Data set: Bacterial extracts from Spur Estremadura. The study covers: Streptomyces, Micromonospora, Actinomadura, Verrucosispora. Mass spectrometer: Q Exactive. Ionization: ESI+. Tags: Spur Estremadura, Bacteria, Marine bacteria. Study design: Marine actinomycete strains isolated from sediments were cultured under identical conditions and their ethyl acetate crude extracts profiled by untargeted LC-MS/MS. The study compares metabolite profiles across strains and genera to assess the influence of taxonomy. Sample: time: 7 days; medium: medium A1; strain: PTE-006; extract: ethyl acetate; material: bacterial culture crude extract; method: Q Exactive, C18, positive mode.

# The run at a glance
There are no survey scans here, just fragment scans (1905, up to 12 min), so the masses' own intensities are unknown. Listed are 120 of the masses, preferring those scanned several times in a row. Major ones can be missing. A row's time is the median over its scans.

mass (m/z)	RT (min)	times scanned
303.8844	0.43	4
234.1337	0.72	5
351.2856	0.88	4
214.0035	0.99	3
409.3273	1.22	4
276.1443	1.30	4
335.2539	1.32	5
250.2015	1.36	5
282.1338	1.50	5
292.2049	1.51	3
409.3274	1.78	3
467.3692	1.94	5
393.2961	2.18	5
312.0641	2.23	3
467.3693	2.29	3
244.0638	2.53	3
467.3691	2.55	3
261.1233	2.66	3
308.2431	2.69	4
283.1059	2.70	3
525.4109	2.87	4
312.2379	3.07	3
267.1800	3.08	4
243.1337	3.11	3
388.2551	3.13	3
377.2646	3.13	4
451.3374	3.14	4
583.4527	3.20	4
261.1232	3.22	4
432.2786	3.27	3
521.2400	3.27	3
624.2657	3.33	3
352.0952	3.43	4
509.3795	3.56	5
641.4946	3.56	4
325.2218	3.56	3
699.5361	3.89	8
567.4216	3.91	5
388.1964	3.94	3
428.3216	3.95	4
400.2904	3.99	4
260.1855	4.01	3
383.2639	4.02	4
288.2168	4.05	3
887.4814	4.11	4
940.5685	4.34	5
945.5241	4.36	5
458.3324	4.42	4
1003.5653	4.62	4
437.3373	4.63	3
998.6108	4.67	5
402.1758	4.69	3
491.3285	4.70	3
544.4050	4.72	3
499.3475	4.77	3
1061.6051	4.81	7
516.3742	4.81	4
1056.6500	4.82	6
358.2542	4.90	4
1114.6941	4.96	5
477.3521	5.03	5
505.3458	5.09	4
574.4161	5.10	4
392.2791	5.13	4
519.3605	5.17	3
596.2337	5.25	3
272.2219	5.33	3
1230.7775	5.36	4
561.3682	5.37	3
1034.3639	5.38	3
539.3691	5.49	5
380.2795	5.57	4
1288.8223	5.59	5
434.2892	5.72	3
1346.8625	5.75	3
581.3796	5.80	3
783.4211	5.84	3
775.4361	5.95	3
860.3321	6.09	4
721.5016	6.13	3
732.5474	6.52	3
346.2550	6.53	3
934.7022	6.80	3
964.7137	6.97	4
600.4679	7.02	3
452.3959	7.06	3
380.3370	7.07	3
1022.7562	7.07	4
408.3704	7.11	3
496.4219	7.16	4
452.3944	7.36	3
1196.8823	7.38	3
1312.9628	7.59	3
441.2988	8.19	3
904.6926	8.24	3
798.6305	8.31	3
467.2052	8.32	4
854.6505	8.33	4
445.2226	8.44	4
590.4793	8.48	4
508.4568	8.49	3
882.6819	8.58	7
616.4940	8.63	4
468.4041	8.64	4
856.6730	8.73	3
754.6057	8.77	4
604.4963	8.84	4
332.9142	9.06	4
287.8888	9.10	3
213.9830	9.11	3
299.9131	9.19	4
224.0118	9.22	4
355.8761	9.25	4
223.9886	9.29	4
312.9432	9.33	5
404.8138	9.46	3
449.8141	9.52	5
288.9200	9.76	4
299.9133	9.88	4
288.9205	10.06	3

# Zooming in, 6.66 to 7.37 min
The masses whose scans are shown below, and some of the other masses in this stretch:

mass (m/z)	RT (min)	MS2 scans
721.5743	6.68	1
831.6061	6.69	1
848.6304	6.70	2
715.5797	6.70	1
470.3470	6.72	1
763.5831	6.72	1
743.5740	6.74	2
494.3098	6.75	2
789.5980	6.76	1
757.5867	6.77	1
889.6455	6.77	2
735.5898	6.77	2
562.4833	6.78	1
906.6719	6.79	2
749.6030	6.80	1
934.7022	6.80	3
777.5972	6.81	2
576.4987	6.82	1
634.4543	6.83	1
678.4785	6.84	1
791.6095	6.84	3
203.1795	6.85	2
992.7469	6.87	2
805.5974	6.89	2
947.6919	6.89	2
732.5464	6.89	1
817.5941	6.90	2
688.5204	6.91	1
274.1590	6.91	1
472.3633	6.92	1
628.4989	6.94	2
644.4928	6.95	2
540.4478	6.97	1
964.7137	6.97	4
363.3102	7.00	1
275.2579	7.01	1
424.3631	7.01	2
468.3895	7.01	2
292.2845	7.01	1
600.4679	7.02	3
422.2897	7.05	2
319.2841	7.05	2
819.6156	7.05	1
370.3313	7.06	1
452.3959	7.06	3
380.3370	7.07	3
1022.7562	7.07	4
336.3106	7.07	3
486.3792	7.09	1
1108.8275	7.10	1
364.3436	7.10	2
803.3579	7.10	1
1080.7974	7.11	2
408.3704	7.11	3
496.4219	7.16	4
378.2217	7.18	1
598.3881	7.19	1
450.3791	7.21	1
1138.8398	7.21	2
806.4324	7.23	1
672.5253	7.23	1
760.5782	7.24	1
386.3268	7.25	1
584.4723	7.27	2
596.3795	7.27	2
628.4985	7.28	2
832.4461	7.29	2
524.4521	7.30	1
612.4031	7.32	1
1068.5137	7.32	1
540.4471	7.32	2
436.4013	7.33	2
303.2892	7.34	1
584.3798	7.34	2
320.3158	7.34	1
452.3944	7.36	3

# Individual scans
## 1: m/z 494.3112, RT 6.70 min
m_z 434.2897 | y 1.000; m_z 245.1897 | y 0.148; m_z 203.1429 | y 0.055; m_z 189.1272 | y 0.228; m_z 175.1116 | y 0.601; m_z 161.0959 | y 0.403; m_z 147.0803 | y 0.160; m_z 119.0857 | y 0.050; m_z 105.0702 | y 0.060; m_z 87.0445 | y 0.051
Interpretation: Composition C27H44NO7+; not identified further. (p = 0.93).
Peaks:
87.0445 = C4H7O2+
105.0702 = C8H9+
119.0857 = C9H11+
147.0803 = C10H11O+
161.0959 = C11H13O+
175.1116 = C12H15O+
189.1272 = C13H17O+
203.1429 = C14H19O+
245.1897 = C17H25O+
434.2897 = C25H40NO5+ loss of C2H4O2

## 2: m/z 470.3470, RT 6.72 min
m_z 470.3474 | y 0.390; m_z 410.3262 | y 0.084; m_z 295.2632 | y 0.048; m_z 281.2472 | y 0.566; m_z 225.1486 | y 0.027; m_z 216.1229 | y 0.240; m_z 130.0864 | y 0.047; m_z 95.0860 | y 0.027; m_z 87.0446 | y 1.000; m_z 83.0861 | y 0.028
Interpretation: Composition C26H48NO6+; not identified further. (p = 0.98). Class: Fatty Acyls.
Peaks:
87.0446 = C4H7O2+
130.0864 = C6H12NO2+
216.1229 = C10H18NO4+
281.2472 = C18H33O2+ loss of C8H15NO4
295.2632 = C19H35O2+ loss of C7H13NO4
410.3262 = C24H44NO4+ loss of C2H4O2
470.3474 = precursor

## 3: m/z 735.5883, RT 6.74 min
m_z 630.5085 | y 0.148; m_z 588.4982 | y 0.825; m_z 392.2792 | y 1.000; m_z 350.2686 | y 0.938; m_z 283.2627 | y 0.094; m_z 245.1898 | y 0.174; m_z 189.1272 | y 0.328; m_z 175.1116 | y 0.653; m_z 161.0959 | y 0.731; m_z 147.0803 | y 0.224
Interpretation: Formula candidates: C43H79N2O7+, score 0.61. If C43H79N2O7+: fragment formulas: 630.5085 C39H68NO5+, 588.4982 C37H66NO4+, 392.2792 C23H38NO4+, 350.2686 C21H36NO3+, 283.2627 C18H35O2+, 245.1898 C17H25O+, 189.1272 C13H17O+, 175.1116 C12H15O+, 161.0959 C11H13O+, 147.0803 C10H11O+.

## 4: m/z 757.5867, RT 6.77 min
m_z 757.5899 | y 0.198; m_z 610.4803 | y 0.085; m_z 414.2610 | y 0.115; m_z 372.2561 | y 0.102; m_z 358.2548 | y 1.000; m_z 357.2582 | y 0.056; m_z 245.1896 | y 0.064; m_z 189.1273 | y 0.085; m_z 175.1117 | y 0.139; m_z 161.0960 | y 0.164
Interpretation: Formula candidates: C42H82N2O7P+, score 0.20.

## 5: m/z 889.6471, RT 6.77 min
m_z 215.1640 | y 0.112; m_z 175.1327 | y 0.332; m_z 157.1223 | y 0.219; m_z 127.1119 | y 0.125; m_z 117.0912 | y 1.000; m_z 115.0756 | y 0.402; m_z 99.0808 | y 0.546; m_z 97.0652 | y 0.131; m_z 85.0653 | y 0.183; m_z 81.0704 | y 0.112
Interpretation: Composition C45H93O16+; not identified further. (p = 0.94). Class: Organooxygen compounds.
Peaks:
81.0704 = C6H9+
85.0653 = C5H9O+
97.0652 = C6H9O+
99.0808 = C6H11O+
115.0756 = C6H11O2+
117.0912 = C6H13O2+
127.1119 = C8H15O+
157.1223 = C9H17O2+
175.1327 = C9H19O3+
215.1640 = C12H23O3+

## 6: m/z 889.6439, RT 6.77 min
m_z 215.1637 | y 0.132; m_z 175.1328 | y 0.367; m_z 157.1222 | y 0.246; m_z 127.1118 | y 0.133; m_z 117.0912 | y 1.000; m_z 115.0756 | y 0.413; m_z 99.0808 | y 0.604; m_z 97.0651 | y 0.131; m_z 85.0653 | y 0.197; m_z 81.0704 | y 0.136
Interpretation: Composition C45H93O16+; not identified further. (p = 0.94). Class: Organooxygen compounds.
Peaks:
81.0704 = C6H9+
85.0653 = C5H9O+
97.0651 = C6H9O+
99.0808 = C6H11O+
115.0756 = C6H11O2+
117.0912 = C6H13O2+
127.1118 = C8H15O+
157.1222 = C9H17O2+
175.1328 = C9H19O3+
215.1637 = C12H23O3+

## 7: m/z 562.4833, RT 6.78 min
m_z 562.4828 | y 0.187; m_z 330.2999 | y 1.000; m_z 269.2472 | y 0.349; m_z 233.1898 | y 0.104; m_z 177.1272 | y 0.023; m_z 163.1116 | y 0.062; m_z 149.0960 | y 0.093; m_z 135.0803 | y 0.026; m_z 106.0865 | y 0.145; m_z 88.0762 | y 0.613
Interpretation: The ion is best explained as C35H64NO4+.
Peaks:
88.0762 = C4H10NO+
106.0865 = C4H12NO2+
149.0960 = C10H13O+
163.1116 = C11H15O+
233.1898 = C16H25O+
269.2472 = C17H33O2+
330.2999 = C19H40NO3+
562.4828 = precursor

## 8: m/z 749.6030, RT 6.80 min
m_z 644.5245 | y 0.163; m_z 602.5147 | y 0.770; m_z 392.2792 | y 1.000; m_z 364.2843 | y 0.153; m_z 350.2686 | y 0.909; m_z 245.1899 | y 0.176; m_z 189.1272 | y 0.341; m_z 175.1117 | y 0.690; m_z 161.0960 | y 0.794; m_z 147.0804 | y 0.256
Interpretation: Best ion formula, uncertain: C44H81N2O7+. (p = 0.58).
Peaks:
147.0804 = C10H11O+
161.0960 = C11H13O+
175.1117 = C12H15O+
189.1272 = C13H17O+
245.1899 = C17H25O+
350.2686 = C21H36NO3+
364.2843 = C22H38NO3+
392.2792 = C23H38NO4+
602.5147 = C38H68NO4+ loss of C6H13NO3
644.5245 = C40H70NO5+ loss of C4H11NO2

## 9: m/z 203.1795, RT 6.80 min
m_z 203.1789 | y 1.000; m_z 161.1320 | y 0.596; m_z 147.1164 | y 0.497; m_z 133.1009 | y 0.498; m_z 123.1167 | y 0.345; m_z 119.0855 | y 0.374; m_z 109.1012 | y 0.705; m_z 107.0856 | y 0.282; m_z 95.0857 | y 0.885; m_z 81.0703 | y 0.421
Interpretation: Composition C15H23+; not identified further. (p = 1.00).
Peaks:
81.0703 = C6H9+ loss of C9H14
95.0857 = C7H11+ loss of C8H12
107.0856 = C8H11+ loss of C7H12
109.1012 = C8H13+ loss of C7H10
119.0855 = C9H11+ loss of C6H12
123.1167 = C9H15+ loss of C6H8
133.1009 = C10H13+ loss of C5H10
147.1164 = C11H15+ loss of C4H8
161.1320 = C12H17+ loss of C3H6
203.1789 = precursor

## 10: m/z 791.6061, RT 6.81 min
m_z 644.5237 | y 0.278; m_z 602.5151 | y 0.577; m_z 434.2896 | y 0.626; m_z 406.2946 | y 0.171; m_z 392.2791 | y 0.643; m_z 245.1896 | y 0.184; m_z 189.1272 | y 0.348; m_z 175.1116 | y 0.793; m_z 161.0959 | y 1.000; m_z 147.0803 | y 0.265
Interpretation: No confident match or formula.

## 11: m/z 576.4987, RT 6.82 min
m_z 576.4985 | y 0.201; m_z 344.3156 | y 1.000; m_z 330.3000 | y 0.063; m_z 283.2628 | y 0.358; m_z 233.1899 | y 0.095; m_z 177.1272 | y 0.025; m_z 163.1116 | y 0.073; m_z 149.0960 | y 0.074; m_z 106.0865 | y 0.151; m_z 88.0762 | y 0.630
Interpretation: Level 4: C36H66NO4+.
Peaks:
149.0960 = C10H13O+
163.1116 = C11H15O+
233.1899 = C16H25O+
283.2628 = C18H35O2+
330.3000 = C19H40NO3+
344.3156 = C20H42NO3+
576.4985 = precursor

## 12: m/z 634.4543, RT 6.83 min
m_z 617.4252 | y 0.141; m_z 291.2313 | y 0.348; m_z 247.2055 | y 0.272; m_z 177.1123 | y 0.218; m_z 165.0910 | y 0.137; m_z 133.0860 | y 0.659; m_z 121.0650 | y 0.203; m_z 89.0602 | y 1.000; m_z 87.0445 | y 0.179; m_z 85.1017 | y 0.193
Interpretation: Composition C33H64NO10+; not identified further. (p = 1.00).
Peaks:
85.1017 = C6H13+
87.0445 = C4H7O2+
89.0602 = C4H9O2+
121.0650 = C8H9O+
133.0860 = C6H13O3+
165.0910 = C10H13O2+
177.1123 = C8H17O4+
247.2055 = C17H27O+
291.2313 = C19H31O2+
617.4252 = C33H61O10+ loss of NH3

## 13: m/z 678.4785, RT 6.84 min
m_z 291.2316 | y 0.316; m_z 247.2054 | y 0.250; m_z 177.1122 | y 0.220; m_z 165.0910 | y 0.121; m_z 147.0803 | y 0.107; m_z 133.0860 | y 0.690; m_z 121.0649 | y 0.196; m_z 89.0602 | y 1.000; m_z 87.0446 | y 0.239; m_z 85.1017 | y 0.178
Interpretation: Composition C35H68NO11+; not identified further. (p = 0.99). Class: Phenol ethers.
Peaks:
85.1017 = C6H13+
87.0446 = C4H7O2+
89.0602 = C4H9O2+
121.0649 = C8H9O+
133.0860 = C6H13O3+
147.0803 = C10H11O+
165.0910 = C10H13O2+
177.1122 = C8H17O4+
247.2054 = C17H27O+
291.2316 = C19H31O2+

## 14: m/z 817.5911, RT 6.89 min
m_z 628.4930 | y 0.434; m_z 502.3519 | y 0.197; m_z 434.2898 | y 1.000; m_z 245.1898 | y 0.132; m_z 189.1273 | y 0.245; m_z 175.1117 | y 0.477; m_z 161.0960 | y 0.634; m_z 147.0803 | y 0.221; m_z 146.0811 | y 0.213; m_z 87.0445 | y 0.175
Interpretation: Fragments with one fitting formula: 146.0811 C6H12NO3+, 87.0445 C4H7O2+.

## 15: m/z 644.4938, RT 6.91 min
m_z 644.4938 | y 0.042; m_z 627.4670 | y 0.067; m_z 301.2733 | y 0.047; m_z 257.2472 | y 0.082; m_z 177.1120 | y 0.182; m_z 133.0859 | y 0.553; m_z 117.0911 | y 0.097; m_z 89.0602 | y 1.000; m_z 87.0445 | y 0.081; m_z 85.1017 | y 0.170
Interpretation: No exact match. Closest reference: Polidocanol, CCCCCCCCCCCCOCCOCCOCCOCCOCCOCCOCCOCCOCCO ([M+NH4]+ 600.4681), shifted by +44.0262 (+C2H4O). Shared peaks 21, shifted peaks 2. Likely C32H66O11, observed as [M+NH4]+. The scaffold is a hypothesis.
Peaks:
85.1017 = C6H13+
87.0445 = C4H7O2+
89.0602 = C4H9O2+
117.0911 = C6H13O2+
133.0859 = C6H13O3+
177.1120 = C8H17O4+
257.2472 = C16H33O2+
301.2733 = C18H37O3+
627.4670 = C32H67O11+ loss of NH3
644.4938 = precursor

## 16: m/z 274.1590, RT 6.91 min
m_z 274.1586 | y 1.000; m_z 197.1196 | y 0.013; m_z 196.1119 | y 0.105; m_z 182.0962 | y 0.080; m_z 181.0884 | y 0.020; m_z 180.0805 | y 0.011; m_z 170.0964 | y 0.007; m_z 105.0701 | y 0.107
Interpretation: Ion C20H20N+, likely [M+H]+ of C20H19N; structure open. (p = 0.93). Class: Benzene and substituted derivatives.
Peaks:
105.0701 = C8H9+ loss of C12H11N
170.0964 = C12H12N+ loss of C8H8
180.0805 = C13H10N+ loss of C7H10
181.0884 = C13H11N+•
182.0962 = C13H12N+ loss of C7H8
196.1119 = C14H14N+ loss of C6H6
197.1196 = C14H15N+•
274.1586 = precursor

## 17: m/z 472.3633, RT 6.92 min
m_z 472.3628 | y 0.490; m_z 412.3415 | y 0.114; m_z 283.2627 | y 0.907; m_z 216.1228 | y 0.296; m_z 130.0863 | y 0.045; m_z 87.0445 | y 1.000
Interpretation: Best ion formula, uncertain: C26H50NO6+. (p = 0.88).
Peaks:
87.0445 = C4H7O2+
130.0863 = C6H12NO2+
216.1228 = C10H18NO4+
283.2627 = C18H35O2+ loss of C8H15NO4
412.3415 = C24H46NO4+ loss of C2H4O2
472.3628 = precursor

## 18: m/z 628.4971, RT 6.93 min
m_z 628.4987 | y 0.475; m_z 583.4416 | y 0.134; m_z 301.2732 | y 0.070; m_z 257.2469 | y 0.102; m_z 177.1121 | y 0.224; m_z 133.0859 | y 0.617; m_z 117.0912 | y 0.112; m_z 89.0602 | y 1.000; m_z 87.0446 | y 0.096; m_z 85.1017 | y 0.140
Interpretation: Composition C32H70NO10+; not identified further. (p = 0.99). Class: Organooxygen compounds.
Peaks:
85.1017 = C6H13+
87.0446 = C4H7O2+
89.0602 = C4H9O2+
117.0912 = C6H13O2+
133.0859 = C6H13O3+
177.1121 = C8H17O4+
257.2469 = C16H33O2+
301.2732 = C18H37O3+
583.4416 = C30H63O10+ loss of C2H7N
628.4987 = precursor

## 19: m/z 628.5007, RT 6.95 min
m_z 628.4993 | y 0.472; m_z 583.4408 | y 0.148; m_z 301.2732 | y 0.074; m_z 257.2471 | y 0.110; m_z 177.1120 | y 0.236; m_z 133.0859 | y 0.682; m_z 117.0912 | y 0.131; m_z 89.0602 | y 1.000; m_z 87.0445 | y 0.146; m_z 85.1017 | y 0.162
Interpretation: Composition C32H70NO10+; not identified further. (p = 0.92). Class: Organooxygen compounds.
Peaks:
85.1017 = C6H13+
87.0445 = C4H7O2+
89.0602 = C4H9O2+
117.0912 = C6H13O2+
133.0859 = C6H13O3+
177.1120 = C8H17O4+
257.2471 = C16H33O2+
301.2732 = C18H37O3+
583.4408 = C30H63O10+ loss of C2H7N
628.4993 = precursor

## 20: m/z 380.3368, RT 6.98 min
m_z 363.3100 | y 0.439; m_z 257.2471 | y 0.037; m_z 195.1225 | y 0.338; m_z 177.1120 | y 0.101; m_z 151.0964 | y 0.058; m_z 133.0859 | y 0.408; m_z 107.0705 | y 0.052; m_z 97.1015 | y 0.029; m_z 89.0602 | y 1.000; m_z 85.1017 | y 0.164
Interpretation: Likely 3,6,9,12-Tetraoxatetracosan-1-ol, CCCCCCCCCCCCOCCOCCOCCOCCO or a close isomer (C20H42O5, [M+NH4]+). (p = 0.73). Class: Organooxygen compounds.
Peaks:
85.1017 = C6H13+
107.0705 = C4H11O3+
151.0964 = C6H15O4+
195.1225 = C8H19O5+ loss of C12H27N
363.3100 = C20H43O5+ loss of NH3

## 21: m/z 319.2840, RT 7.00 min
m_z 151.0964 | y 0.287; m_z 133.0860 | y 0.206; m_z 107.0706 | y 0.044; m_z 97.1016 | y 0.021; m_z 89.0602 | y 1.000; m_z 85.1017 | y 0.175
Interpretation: C18H38O4, seen as [M+H]+. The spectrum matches Triethylene Glycol Monododecyl Ether, CCCCCCCCCCCCOCCOCCOCCO (MSI level 2). Branching and double-bond position are not determined by this spectrum.
Peaks:
85.1017 = C6H13+
97.1016 = C7H13+
107.0706 = C4H11O3+
151.0964 = C6H15O4+ loss of C12H24

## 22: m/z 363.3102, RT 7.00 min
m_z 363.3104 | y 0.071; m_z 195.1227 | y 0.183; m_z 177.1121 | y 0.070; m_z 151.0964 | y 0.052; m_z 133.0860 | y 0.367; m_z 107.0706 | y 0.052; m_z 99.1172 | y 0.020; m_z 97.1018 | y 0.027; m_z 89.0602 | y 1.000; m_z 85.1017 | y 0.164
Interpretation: Appears at about the same time as scan 20, and together they fit one molecule, C20H42O5, as [M+NH4]+ there and [M+H]+ here. That would make the ion C20H43O5+.
Peaks:
85.1017 = C6H13+
107.0706 = C4H11O3+
151.0964 = C6H15O4+
195.1227 = C8H19O5+ loss of C12H24
363.3104 = precursor

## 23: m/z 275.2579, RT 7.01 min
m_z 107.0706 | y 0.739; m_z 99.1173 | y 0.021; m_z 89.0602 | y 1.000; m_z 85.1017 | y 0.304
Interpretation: Composition C16H35O3+; not identified further. (p = 1.00). Class: Organooxygen compounds.
Peaks:
85.1017 = C6H13+ loss of C10H22O3
107.0706 = C4H11O3+ loss of C12H24

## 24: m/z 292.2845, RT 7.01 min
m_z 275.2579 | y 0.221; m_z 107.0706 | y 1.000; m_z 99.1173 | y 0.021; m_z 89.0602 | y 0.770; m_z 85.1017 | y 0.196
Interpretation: [M+NH4]+ of C16H34O3; a weak lead is 2-(2-dodecoxyethoxy)ethanol, CCCCCCCCCCCCOCCOCCO or something close to it. (p = 0.54). Class: Organooxygen compounds.
Peaks:
85.1017 = C6H13+
107.0706 = C4H11O3+ loss of C12H27N
275.2579 = C16H35O3+ loss of NH3

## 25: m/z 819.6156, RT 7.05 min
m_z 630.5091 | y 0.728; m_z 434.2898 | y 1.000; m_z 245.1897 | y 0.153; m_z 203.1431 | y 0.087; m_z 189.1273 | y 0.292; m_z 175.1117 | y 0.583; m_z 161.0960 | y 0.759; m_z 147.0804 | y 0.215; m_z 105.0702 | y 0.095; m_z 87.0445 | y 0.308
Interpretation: Fragments with one fitting formula: 105.0702 C8H9+, 87.0445 C4H7O2+.

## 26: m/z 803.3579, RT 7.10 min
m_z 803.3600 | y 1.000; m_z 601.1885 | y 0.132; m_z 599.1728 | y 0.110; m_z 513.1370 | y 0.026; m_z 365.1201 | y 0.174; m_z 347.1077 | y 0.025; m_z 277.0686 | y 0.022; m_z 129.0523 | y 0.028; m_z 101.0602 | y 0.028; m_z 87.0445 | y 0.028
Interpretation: Fragments with one fitting formula: 101.0602 C5H9O2+, 87.0445 C4H7O2+.

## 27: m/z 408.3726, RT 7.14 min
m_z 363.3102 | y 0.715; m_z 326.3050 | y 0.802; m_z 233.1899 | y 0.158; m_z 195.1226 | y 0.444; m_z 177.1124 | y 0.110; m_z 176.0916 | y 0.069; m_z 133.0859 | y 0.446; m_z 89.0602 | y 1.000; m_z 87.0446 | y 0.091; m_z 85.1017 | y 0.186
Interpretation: Fragments with one fitting formula: 133.0859 C6H13O3+, 89.0602 C4H9O2+, 87.0446 C4H7O2+, 85.1017 C6H13+. Commonly read as 133.0859 (polyethylene glycol unit), 89.0602 (polyethylene glycol unit), though other structures fit.

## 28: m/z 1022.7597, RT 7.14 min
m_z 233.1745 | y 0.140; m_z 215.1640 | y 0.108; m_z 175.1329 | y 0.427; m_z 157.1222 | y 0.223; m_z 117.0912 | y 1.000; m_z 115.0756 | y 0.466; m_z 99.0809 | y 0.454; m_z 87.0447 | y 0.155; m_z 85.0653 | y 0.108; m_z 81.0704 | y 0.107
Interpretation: [M+NH4]+ of C51H104O18; best candidate, uncertain: CC(O)COC(C)COC(C)COC(C)COC(C)COC(C)COC(C)COC(C)COC(C)COC(C)COC(C)COC(C)COC(C)COC(C)COC(C)COC(C)COC(C)CO. (p = 0.58).
Peaks:
81.0704 = C6H9+
85.0653 = C5H9O+
87.0447 = C4H7O2+
99.0809 = C6H11O+
115.0756 = C6H11O2+
117.0912 = C6H13O2+
157.1222 = C9H17O2+
175.1329 = C9H19O3+
215.1640 = C12H23O3+
233.1745 = C12H25O4+
Chance of each structure for C51H104O18 [M+NH4]+:
CC(O)COC(C)COC(C)COC(C)COC(C)COC(C)COC(C)COC(C)COC(C)COC(C)COC(C)COC(C)COC(C)COC(C)COC(C)COC(C)COC(C)CO, p=58%
something else, p=42%

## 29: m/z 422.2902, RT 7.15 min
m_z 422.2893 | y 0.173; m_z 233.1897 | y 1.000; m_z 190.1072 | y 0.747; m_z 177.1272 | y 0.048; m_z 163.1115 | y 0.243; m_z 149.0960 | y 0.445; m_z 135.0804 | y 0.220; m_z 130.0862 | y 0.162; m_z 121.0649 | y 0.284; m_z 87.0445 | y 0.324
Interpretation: Best ion formula, uncertain: C24H40NO5+. (p = 0.89).
Peaks:
87.0445 = C4H7O2+
121.0649 = C8H9O+
130.0862 = C6H12NO2+
135.0804 = C9H11O+
149.0960 = C10H13O+
163.1115 = C11H15O+
177.1272 = C12H17O+
190.1072 = C8H16NO4+
233.1897 = C16H25O+ loss of C8H15NO4
422.2893 = precursor

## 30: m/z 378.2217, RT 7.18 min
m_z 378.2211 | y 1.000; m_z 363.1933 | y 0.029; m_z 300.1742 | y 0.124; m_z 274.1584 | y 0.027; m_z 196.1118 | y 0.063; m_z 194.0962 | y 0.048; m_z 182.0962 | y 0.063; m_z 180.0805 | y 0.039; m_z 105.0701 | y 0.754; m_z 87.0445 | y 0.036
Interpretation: Ion C28H28N+, likely [M+H]+ of C28H27N; structure open. (p = 1.00). Class: Benzene and substituted derivatives.
Peaks:
105.0701 = C8H9+
180.0805 = C13H10N+ loss of C15H18
182.0962 = C13H12N+ loss of C15H16
194.0962 = C14H12N+ loss of C14H16
196.1118 = C14H14N+ loss of C14H14
300.1742 = C22H22N+ loss of C6H6
378.2211 = precursor
Chance of each structure for C28H27N [M+H]+:
4-(1-phenylethyl)-N-[4-(1-phenylethyl)phenyl]aniline, CC(c1ccccc1)c1ccc(Nc2ccc(C(C)c3ccccc3)cc2)cc1, p=30%
2-(1-phenylethyl)-N-[2-(1-phenylethyl)phenyl]aniline, CC(c1ccccc1)c1ccccc1Nc1ccccc1C(C)c1ccccc1, p=11%
3-(1-phenylethyl)-N-[3-(1-phenylethyl)phenyl]aniline, CC(c1ccccc1)c1cccc(Nc2cccc(C(C)c3ccccc3)c2)c1, p=6%
something else, p=53%

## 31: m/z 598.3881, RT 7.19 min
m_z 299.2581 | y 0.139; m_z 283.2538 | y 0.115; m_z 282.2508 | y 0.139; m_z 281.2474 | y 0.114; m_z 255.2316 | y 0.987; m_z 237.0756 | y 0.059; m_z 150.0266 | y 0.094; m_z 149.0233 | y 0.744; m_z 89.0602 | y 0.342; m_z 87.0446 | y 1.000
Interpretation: Fragments with one fitting formula: 89.0602 C4H9O2+, 87.0446 C4H7O2+. Commonly read as 89.0602 (polyethylene glycol unit), though other structures fit.

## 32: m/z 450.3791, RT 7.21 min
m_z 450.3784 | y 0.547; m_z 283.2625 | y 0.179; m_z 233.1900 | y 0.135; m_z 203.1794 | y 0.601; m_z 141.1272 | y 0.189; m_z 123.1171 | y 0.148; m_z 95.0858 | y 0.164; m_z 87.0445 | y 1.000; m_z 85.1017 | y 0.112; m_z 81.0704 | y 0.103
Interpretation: Best ion formula, uncertain: C24H52NO6+. Another ion of the same compound would help confirm this. (p = 0.55).
Peaks:
81.0704 = C6H9+
85.1017 = C6H13+
87.0445 = C4H7O2+
95.0858 = C7H11+
123.1171 = C9H15+
141.1272 = C9H17O+
203.1794 = C15H23+
233.1900 = C16H25O+
450.3784 = precursor

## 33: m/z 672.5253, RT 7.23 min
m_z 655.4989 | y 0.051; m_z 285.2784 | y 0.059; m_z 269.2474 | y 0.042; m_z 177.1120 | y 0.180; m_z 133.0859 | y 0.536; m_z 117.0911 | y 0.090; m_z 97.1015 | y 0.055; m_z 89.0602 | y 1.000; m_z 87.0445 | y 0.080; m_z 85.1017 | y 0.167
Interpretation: Ion C34H74NO11+, likely [M+NH4]+ of C34H70O11; structure open. (p = 0.97). Class: Organooxygen compounds.
Peaks:
85.1017 = C6H13+
87.0445 = C4H7O2+
89.0602 = C4H9O2+
97.1015 = C7H13+
117.0911 = C6H13O2+
133.0859 = C6H13O3+
177.1120 = C8H17O4+
269.2474 = C17H33O2+
285.2784 = C18H37O2+
655.4989 = C34H71O11+ loss of NH3
Chance of each structure for C34H70O11 [M+NH4]+:
CCCCCCCCCCCCCCOCCOCCOCCOCCOCCOCCOCCOCCOCCOCCO, p=50%
something else, p=50%

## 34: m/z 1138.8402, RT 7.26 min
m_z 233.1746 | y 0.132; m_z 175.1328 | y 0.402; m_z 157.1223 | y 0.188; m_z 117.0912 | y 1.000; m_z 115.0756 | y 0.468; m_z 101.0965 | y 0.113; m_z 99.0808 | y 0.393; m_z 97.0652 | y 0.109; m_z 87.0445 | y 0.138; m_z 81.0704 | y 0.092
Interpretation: [M+NH4]+ of C57H116O20; best candidate, uncertain: CC(O)COC(C)COC(C)COC(C)COC(C)COC(C)COC(C)COC(C)COC(C)COC(C)COC(C)COC(C)COC(C)COC(C)COC(C)COC(C)COC(C)COC(C)COC(C)CO. (p = 0.61).
Peaks:
81.0704 = C6H9+
87.0445 = C4H7O2+
97.0652 = C6H9O+
99.0808 = C6H11O+
101.0965 = C6H13O+
115.0756 = C6H11O2+
117.0912 = C6H13O2+
157.1223 = C9H17O2+
175.1328 = C9H19O3+
233.1746 = C12H25O4+
Chance of each structure for C57H116O20 [M+NH4]+:
CC(O)COC(C)COC(C)COC(C)COC(C)COC(C)COC(C)COC(C)COC(C)COC(C)COC(C)COC(C)COC(C)COC(C)COC(C)COC(C)COC(C)COC(C)COC(C)CO, p=61%
something else, p=39%

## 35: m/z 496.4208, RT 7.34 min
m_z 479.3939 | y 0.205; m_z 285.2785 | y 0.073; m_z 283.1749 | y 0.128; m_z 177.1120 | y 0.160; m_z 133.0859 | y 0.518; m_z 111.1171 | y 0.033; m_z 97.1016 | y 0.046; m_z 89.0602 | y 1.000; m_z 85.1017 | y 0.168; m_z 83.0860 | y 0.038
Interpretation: [M+NH4]+ of C26H54O7; a weak lead is 3,6,9,12,15,18-Hexaoxadotriacontan-1-ol, CCCCCCCCCCCCCCOCCOCCOCCOCCOCCOCCO or something close to it. (p = 0.59). Class: Organooxygen compounds.
Peaks:
85.1017 = C6H13+
97.1016 = C7H13+
283.1749 = C12H27O7+
479.3939 = C26H55O7+ loss of NH3

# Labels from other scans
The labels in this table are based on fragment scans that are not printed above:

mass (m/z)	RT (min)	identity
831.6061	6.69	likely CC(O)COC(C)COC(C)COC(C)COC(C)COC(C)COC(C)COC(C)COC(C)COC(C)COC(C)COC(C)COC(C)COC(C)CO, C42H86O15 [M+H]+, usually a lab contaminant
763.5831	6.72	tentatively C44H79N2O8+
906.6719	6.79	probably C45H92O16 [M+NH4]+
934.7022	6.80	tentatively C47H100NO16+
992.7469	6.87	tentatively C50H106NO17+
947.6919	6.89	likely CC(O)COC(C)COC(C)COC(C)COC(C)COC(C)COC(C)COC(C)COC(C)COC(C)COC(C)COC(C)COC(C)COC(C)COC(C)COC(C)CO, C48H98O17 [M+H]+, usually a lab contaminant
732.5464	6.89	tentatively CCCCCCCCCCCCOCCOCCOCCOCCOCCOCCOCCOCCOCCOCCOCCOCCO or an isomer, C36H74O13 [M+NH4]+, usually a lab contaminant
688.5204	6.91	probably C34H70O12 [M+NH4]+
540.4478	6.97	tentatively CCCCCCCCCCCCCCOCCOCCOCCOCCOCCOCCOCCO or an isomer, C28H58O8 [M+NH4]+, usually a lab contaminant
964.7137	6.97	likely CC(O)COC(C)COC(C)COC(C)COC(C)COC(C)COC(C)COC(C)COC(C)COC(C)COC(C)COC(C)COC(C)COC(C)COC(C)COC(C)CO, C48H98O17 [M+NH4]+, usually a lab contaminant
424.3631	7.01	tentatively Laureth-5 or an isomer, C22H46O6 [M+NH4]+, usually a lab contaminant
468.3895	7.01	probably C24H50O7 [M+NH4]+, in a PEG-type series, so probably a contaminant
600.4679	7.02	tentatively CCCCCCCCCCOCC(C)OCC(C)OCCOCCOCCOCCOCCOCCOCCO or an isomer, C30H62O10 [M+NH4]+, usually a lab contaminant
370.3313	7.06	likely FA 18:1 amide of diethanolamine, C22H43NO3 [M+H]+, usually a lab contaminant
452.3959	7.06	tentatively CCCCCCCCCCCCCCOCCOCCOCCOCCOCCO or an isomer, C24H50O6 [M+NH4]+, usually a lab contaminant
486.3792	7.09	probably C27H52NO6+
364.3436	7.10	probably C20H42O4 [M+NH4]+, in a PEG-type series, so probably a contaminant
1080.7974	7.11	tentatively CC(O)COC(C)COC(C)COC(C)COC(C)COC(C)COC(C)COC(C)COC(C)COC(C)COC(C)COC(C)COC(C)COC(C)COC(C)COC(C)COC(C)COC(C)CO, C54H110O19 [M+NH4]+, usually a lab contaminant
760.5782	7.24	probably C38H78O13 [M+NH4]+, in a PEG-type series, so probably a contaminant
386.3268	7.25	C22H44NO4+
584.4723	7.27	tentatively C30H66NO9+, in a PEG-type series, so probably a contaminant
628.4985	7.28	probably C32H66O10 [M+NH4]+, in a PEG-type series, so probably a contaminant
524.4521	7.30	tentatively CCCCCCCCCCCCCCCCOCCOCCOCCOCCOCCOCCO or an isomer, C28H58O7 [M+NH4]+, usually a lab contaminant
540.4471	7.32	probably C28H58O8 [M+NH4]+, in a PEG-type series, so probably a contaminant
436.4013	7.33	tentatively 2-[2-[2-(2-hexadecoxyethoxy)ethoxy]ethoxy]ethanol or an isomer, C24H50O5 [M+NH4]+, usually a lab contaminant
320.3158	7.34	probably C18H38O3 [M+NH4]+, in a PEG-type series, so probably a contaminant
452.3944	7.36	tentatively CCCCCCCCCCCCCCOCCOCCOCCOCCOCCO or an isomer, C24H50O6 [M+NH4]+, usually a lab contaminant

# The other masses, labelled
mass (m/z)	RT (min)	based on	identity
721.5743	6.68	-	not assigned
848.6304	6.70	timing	probably [M+NH4]+ of the molecule that gives 831.6061 (C42H86O15), usually a lab contaminant
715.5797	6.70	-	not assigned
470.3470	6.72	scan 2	C26H48NO6+
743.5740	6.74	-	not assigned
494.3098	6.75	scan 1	C27H44NO7+
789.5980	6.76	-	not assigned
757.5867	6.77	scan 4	not assigned
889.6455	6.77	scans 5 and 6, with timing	probably [M+H]+ of the molecule that gives 906.6719 (C45H92O16)
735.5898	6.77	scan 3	not assigned
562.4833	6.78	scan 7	C35H64NO4+
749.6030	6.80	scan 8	tentatively C44H81N2O7+
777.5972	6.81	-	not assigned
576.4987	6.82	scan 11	C36H66NO4+
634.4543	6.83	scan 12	C33H64NO10+
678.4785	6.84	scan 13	C35H68NO11+
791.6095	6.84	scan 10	not assigned
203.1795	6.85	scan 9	C15H23+
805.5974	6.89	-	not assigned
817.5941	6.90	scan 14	not assigned
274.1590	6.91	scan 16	probably C20H19N [M+H]+
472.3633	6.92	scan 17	tentatively C26H50NO6+
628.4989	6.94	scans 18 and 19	C32H70NO10+, in a PEG-type series, so probably a contaminant
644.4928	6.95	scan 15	probably C32H66O11 [M+NH4]+
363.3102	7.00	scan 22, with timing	probably [M+H]+ of the molecule that gives 380.3370 (likely 3,6,9,12-Tetraoxatetracosan-1-ol or an isomer), usually a lab contaminant
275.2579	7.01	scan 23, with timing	probably [M+H]+ of the molecule that gives 292.2845 (tentatively 2-(2-dodecoxyethoxy)ethanol or an isomer), usually a lab contaminant
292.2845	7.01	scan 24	tentatively 2-(2-dodecoxyethoxy)ethanol or an isomer, C16H34O3 [M+NH4]+, usually a lab contaminant
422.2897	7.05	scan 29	tentatively C24H40NO5+
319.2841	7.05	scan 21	putatively Triethylene Glycol Monododecyl Ether or an isomer, C18H38O4 [M+H]+, usually a lab contaminant
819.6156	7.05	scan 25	not assigned
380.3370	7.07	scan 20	likely 3,6,9,12-Tetraoxatetracosan-1-ol or an isomer, C20H42O5 [M+NH4]+, usually a lab contaminant
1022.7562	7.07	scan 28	tentatively CC(O)COC(C)COC(C)COC(C)COC(C)COC(C)COC(C)COC(C)COC(C)COC(C)COC(C)COC(C)COC(C)COC(C)COC(C)COC(C)COC(C)CO, C51H104O18 [M+NH4]+, usually a lab contaminant
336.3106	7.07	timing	probably [M+NH4]+ of the molecule that gives 319.2841 (putatively Triethylene Glycol Monododecyl Ether or an isomer), usually a lab contaminant
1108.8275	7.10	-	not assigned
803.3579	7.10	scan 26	not assigned
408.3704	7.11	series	probably an ethoxylated polymer, one of a series 44.026 Da apart in neutral mass
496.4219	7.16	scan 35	tentatively 3,6,9,12,15,18-Hexaoxadotriacontan-1-ol or an isomer, C26H54O7 [M+NH4]+, usually a lab contaminant
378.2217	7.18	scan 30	probably C28H27N [M+H]+
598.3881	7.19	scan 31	not assigned
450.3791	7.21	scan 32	tentatively C24H52NO6+
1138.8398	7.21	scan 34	tentatively CC(O)COC(C)COC(C)COC(C)COC(C)COC(C)COC(C)COC(C)COC(C)COC(C)COC(C)COC(C)COC(C)COC(C)COC(C)COC(C)COC(C)COC(C)COC(C)CO, C57H116O20 [M+NH4]+, usually a lab contaminant
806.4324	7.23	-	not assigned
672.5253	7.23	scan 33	probably C34H70O11 [M+NH4]+, in a PEG-type series, so probably a contaminant
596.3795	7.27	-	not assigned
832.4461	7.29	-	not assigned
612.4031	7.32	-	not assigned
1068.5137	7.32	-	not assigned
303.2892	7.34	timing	probably [M+H]+ of the molecule that gives 320.3158 (C18H38O3), in a PEG-type series, so probably a contaminant
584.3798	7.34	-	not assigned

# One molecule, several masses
- At 6.69 min, 2 masses probably come from one molecule, likely CC(O)COC(C)COC(C)COC(C)COC(C)COC(C)COC(C)COC(C)COC(C)COC(C)COC(C)COC(C)COC(C)COC(C)CO (C42H86O15), usually a lab contaminant: 831.6061 [M+H]+ and 848.6304 [M+NH4]+.
- At 6.79 min, 2 masses probably come from one molecule, C45H92O16: 906.6719 [M+NH4]+ and 889.6455 [M+H]+.
- At 7.01 min, 2 masses probably come from one molecule, tentatively 2-(2-dodecoxyethoxy)ethanol or an isomer (C16H34O3), usually a lab contaminant: 292.2845 [M+NH4]+ and 275.2579 [M+H]+.
- At 7.05 min, 2 masses probably come from one molecule, putatively Triethylene Glycol Monododecyl Ether or an isomer (C18H38O4), usually a lab contaminant: 319.2841 [M+H]+ and 336.3106 [M+NH4]+.
- At 7.07 min, 2 masses probably come from one molecule, likely 3,6,9,12-Tetraoxatetracosan-1-ol or an isomer (C20H42O5), usually a lab contaminant: 380.3370 [M+NH4]+ and 363.3102 [M+H]+.
- At 7.34 min, 2 masses probably come from one molecule, C18H38O3, in a PEG-type series, so probably a contaminant: 320.3158 [M+NH4]+ and 303.2892 [M+H]+.